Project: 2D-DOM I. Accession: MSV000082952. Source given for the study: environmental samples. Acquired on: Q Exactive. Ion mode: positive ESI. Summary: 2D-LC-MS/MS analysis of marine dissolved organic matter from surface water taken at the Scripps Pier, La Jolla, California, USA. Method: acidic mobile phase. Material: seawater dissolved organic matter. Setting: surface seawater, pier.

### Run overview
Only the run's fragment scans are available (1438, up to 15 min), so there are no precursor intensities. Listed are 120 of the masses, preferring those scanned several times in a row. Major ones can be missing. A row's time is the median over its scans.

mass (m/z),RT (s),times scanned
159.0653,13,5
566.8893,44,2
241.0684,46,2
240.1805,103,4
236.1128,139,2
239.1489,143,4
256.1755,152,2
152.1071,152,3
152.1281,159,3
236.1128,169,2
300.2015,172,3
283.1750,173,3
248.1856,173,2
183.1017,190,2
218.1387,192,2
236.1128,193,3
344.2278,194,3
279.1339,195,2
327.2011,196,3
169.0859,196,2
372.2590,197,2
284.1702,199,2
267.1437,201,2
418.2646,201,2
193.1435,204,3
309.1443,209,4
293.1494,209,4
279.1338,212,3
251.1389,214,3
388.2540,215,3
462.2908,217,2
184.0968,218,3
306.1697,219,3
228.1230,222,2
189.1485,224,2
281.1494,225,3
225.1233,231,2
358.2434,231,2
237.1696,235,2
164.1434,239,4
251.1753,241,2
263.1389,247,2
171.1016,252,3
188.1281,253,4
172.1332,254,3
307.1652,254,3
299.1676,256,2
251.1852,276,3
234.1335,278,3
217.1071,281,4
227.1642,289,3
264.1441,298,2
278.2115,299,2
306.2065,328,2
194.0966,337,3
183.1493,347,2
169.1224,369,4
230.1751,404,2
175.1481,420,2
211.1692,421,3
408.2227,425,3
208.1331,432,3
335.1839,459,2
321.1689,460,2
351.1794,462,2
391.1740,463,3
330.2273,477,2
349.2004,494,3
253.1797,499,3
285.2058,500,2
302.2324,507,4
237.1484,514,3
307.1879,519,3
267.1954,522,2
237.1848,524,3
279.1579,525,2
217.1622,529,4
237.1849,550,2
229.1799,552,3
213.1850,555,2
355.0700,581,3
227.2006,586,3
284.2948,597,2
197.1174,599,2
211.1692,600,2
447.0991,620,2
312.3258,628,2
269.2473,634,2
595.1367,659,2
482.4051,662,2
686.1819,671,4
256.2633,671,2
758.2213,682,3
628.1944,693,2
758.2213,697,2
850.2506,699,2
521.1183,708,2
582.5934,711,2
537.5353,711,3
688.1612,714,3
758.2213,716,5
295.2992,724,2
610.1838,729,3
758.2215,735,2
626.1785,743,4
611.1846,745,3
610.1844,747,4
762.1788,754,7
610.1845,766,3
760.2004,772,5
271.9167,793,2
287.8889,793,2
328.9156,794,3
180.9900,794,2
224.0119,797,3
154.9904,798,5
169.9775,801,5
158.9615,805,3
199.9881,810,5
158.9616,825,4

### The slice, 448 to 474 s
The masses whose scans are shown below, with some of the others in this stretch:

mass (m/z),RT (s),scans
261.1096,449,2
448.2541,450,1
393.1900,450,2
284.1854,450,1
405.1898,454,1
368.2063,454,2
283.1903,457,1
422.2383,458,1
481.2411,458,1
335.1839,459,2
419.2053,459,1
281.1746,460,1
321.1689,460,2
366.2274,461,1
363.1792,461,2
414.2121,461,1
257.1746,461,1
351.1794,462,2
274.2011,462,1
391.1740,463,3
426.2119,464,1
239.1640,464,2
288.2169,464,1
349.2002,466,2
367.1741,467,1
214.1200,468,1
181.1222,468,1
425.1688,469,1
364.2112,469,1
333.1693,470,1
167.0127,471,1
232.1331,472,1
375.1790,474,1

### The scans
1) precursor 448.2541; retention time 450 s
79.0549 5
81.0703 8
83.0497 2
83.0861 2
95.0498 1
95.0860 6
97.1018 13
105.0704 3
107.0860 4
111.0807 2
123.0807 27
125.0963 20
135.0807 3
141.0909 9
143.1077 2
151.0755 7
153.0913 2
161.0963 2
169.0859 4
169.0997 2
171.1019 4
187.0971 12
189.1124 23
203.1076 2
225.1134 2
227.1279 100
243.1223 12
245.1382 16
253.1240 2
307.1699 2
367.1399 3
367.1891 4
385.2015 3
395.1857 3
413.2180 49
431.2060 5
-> Losses from the precursor: H2O + NH3 to 413.2180. Ion formula probably C21H38NO9+.

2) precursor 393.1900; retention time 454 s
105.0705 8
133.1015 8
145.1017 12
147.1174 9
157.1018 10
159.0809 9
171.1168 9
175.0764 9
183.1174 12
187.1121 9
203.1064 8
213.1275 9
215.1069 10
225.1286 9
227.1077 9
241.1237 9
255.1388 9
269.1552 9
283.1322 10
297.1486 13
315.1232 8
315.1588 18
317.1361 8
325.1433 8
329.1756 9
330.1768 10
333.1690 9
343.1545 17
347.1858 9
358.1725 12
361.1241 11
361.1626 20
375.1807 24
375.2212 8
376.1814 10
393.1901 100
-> Losses from the precursor: H2O to 375.1807, CH2O2 to 347.1858, C2H4O2 to 333.1690, CH2O2 + H2O to 329.1756. Peaks explained: 375.1807 C21H27O6+, 343.1545 C20H23O5+, 315.1588 C19H23O4+. Ion C21H29O7+, likely [M+H]+ of C21H28O7; structure open. Confidence 0.72.

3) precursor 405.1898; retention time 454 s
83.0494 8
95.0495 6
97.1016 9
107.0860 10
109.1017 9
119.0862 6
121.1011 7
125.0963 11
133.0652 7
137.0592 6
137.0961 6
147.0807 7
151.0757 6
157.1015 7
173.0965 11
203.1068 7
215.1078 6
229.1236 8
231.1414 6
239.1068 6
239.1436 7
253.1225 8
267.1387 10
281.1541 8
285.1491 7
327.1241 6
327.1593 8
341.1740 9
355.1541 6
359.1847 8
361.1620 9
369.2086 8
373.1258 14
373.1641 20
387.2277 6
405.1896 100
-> Losses from the precursor: CH4O to 373.1641, CH2O2 to 359.1847, CH2O2 + H2O to 341.1740. Ion formula probably C22H29O7+. Confidence 0.60.

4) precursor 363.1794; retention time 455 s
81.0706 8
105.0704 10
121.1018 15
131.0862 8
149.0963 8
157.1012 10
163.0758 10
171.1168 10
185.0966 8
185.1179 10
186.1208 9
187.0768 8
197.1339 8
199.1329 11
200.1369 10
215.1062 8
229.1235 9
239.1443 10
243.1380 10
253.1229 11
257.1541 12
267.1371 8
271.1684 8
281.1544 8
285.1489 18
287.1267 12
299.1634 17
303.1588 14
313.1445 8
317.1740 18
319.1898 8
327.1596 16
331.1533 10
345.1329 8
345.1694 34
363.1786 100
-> Losses from the precursor: H2O to 345.1694, 2 H2O to 327.1596, CH2O2 to 317.1740, CH2O2 + H2O to 299.1634. Small ions: 171.1168 C13H15+, 157.1012 C12H13+, 131.0862 C10H11+, 121.1018 C9H13+, 105.0704 C8H9+. Formula: undetermined. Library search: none.

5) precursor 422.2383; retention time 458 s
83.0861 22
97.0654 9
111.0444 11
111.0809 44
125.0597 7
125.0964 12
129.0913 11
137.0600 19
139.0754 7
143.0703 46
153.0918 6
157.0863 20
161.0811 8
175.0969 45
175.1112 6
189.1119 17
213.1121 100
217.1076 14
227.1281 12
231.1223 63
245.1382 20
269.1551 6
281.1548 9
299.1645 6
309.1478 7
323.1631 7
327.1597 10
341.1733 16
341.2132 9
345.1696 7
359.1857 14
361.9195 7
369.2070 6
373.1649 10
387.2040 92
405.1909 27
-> Ion formula probably C19H36NO9+. Confidence 0.53.

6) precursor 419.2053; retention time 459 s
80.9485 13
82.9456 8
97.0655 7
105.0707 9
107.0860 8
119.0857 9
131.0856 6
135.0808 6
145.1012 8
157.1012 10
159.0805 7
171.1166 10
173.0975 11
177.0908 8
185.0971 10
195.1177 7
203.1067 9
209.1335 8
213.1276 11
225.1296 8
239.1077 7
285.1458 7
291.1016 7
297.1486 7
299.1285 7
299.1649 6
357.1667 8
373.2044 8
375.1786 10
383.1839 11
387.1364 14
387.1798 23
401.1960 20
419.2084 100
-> Losses from the precursor: H2O to 401.1960, CH4O to 387.1798. Small ions: 171.1166 C13H15+, 157.1012 C12H13+, 145.1012 C11H13+, 119.0857 C9H11+, 105.0707 C8H9+. Formula: undetermined. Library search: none.

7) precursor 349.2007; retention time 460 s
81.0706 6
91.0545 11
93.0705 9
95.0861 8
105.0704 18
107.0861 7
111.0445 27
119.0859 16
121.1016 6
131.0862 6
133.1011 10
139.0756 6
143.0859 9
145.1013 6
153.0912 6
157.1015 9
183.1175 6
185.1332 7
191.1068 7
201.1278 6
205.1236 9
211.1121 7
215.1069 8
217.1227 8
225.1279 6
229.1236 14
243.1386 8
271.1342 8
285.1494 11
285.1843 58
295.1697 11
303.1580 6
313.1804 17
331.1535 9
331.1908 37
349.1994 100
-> Losses from the precursor: H2O to 331.1908, 2 H2O to 313.1804, 3 H2O to 295.1697, CH2O2 + H2O to 285.1843. Small ions: 133.1011 C10H13+, 119.0859 C9H11+, 111.0445 C6H7O2+, 105.0704 C8H9+, 91.0545 C7H7+. Formula: undetermined. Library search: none.

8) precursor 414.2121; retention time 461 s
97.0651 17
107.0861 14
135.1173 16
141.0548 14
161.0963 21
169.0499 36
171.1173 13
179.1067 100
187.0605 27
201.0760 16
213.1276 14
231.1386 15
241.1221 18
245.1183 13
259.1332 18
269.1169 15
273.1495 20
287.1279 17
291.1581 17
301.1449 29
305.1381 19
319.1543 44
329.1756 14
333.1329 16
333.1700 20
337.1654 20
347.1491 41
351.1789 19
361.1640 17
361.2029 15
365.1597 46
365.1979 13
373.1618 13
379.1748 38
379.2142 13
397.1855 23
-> Losses from the precursor: NH3 to 397.1855, H2O + NH3 to 379.1748. Small ions: 169.0499 C8H9O4+, 141.0548 C7H9O3+, 135.1173 C10H15+, 107.0861 C8H11+, 97.0651 C6H9O+. Ranked ion formulas (unconfirmed): C20H32NO8+ 0.89. The first would be C20H28O8 as [M+NH4]+. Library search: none.

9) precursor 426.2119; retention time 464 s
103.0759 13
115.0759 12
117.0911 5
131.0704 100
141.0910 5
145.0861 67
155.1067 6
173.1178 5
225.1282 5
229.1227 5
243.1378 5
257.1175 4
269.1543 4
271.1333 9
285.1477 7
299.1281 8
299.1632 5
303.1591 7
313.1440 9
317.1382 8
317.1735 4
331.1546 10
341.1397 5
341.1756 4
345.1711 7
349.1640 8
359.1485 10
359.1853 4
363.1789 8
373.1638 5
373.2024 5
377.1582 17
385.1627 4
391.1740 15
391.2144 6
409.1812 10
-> Ion C21H32NO8+, likely [M+NH4]+ of C21H28O8; structure open. Confidence 0.94.

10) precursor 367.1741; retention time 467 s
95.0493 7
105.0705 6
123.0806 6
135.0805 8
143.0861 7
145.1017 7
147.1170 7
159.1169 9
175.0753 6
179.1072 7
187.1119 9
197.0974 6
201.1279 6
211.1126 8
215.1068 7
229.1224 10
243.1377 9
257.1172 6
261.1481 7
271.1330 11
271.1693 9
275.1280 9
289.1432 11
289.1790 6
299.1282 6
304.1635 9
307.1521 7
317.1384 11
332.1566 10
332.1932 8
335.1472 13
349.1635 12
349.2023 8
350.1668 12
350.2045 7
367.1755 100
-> Losses from the precursor: H2O to 349.1635, C6H12O6 to 187.1119. Ion formula probably C19H27O7+. This scan alone may not settle the call. Confidence 0.69.

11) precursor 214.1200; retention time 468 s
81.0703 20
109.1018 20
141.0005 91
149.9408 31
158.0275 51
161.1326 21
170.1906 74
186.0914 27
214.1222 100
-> Composition C12H17NNaO+; not identified further. Another ion of the same compound would help confirm this.

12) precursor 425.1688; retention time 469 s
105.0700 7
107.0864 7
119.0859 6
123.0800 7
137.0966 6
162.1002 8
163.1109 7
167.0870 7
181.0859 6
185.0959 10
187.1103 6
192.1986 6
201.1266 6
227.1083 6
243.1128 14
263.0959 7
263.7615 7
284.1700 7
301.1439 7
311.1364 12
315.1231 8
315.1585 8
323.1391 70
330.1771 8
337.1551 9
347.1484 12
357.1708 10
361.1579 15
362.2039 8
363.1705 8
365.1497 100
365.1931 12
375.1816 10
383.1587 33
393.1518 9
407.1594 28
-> Losses from the precursor: H2O to 407.1594, C2H2O to 383.1587, C2H4O2 to 365.1497. Small ions: 137.0966 C9H13O+, 119.0859 C9H11+, 105.0700 C8H9+. Formula: undetermined. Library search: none.

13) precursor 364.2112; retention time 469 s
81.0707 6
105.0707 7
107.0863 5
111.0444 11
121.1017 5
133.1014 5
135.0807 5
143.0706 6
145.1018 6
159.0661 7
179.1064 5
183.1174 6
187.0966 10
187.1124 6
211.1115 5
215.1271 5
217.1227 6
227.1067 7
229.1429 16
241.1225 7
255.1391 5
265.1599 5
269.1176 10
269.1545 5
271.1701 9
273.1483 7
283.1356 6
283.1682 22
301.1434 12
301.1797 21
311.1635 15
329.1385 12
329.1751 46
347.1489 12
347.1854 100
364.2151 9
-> Ion C20H30NO5+, likely [M+NH4]+ of C20H26O5; structure open. Confidence 0.94.

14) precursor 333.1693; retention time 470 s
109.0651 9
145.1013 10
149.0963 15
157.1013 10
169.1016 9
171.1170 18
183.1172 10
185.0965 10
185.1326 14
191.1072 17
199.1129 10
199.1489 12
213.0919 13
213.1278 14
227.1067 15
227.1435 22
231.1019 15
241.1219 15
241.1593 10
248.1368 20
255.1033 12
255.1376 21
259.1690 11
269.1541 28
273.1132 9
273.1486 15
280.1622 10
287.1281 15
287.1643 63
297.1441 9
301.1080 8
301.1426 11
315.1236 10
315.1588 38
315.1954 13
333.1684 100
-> Composition C19H25O5+; not identified further. Confidence 1.00.

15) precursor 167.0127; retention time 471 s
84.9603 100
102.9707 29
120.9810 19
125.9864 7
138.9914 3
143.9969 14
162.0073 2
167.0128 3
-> Likely inorganic or metal-containing ion. Confidence 0.80.

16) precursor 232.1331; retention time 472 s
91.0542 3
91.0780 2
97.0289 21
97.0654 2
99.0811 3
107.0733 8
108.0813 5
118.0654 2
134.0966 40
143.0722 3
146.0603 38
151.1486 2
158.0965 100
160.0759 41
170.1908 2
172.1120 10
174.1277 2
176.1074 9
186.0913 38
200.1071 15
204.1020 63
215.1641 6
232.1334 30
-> Losses from the precursor: C2H4 to 204.1020, CH4O to 200.1071, C2H6O to 186.0913, C2H4O2 to 172.1120. Assigned ions: 204.1020 C12H14NO2+, 186.0913 C12H12NO+, 160.0759 C10H10NO+, 158.0965 C11H12N+, 146.0603 C9H8NO+, 134.0966 C9H12N+. Ion C14H18NO2+, likely [M+H]+ of C14H17NO2; structure open. Confidence 0.76.

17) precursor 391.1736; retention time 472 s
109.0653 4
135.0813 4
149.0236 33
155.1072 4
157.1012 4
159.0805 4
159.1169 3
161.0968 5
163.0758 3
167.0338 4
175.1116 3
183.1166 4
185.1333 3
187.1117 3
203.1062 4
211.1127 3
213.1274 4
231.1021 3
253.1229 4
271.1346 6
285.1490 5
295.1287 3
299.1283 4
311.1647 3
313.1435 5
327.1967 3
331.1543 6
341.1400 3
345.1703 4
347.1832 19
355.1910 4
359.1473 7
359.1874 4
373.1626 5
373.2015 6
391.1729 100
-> Comes out with scan 9, and the two masses fit one molecule, C21H28O8, as [M+NH4]+ there and [M+H-H2O]+ here. Going by this scan only: Losses from the precursor: CH4O to 359.1473, C2H4O2 to 331.1543. Small ions: 159.1169 C12H15+, 157.1012 C12H13+, 155.1072 C9H15O2+, 135.0813 C9H11O+, 109.0653 C7H9O+. Ranked ion formulas (unconfirmed): C19H28NaO7+ 0.21. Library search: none.

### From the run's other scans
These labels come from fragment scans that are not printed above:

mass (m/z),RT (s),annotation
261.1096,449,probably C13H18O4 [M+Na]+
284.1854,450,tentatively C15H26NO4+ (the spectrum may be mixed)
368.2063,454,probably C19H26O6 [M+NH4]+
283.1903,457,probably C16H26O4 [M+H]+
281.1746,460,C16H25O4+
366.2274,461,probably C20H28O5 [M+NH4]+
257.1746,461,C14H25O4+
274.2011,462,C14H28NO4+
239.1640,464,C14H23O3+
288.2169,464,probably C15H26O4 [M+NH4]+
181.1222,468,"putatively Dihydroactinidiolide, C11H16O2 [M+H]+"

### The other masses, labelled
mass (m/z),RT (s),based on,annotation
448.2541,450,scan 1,tentatively C21H38NO9+
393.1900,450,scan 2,probably C21H28O7 [M+H]+
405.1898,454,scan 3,tentatively C22H29O7+
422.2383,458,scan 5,tentatively C19H36NO9+
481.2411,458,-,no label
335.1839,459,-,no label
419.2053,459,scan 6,no label
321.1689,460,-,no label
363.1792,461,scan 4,no label
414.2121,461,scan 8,no label
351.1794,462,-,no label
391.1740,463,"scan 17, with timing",probably [M+H-H2O]+ of the molecule that gives 426.2119 (C21H28O8)
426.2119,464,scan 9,probably C21H28O8 [M+NH4]+
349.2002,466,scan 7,no label
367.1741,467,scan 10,tentatively C19H27O7+
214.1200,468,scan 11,probably C12H17NNaO+
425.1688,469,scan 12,no label
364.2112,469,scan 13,probably C20H26O5 [M+NH4]+
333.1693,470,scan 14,C19H25O5+
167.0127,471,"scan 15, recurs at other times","probably an inorganic or metal-containing ion (perhaps background, or a peak's tail)"
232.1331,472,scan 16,probably C14H17NO2 [M+H]+
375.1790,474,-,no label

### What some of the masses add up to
- At 464 s, 2 masses probably come from one molecule, C21H28O8: 426.2119 [M+NH4]+ and 391.1740 [M+H-H2O]+.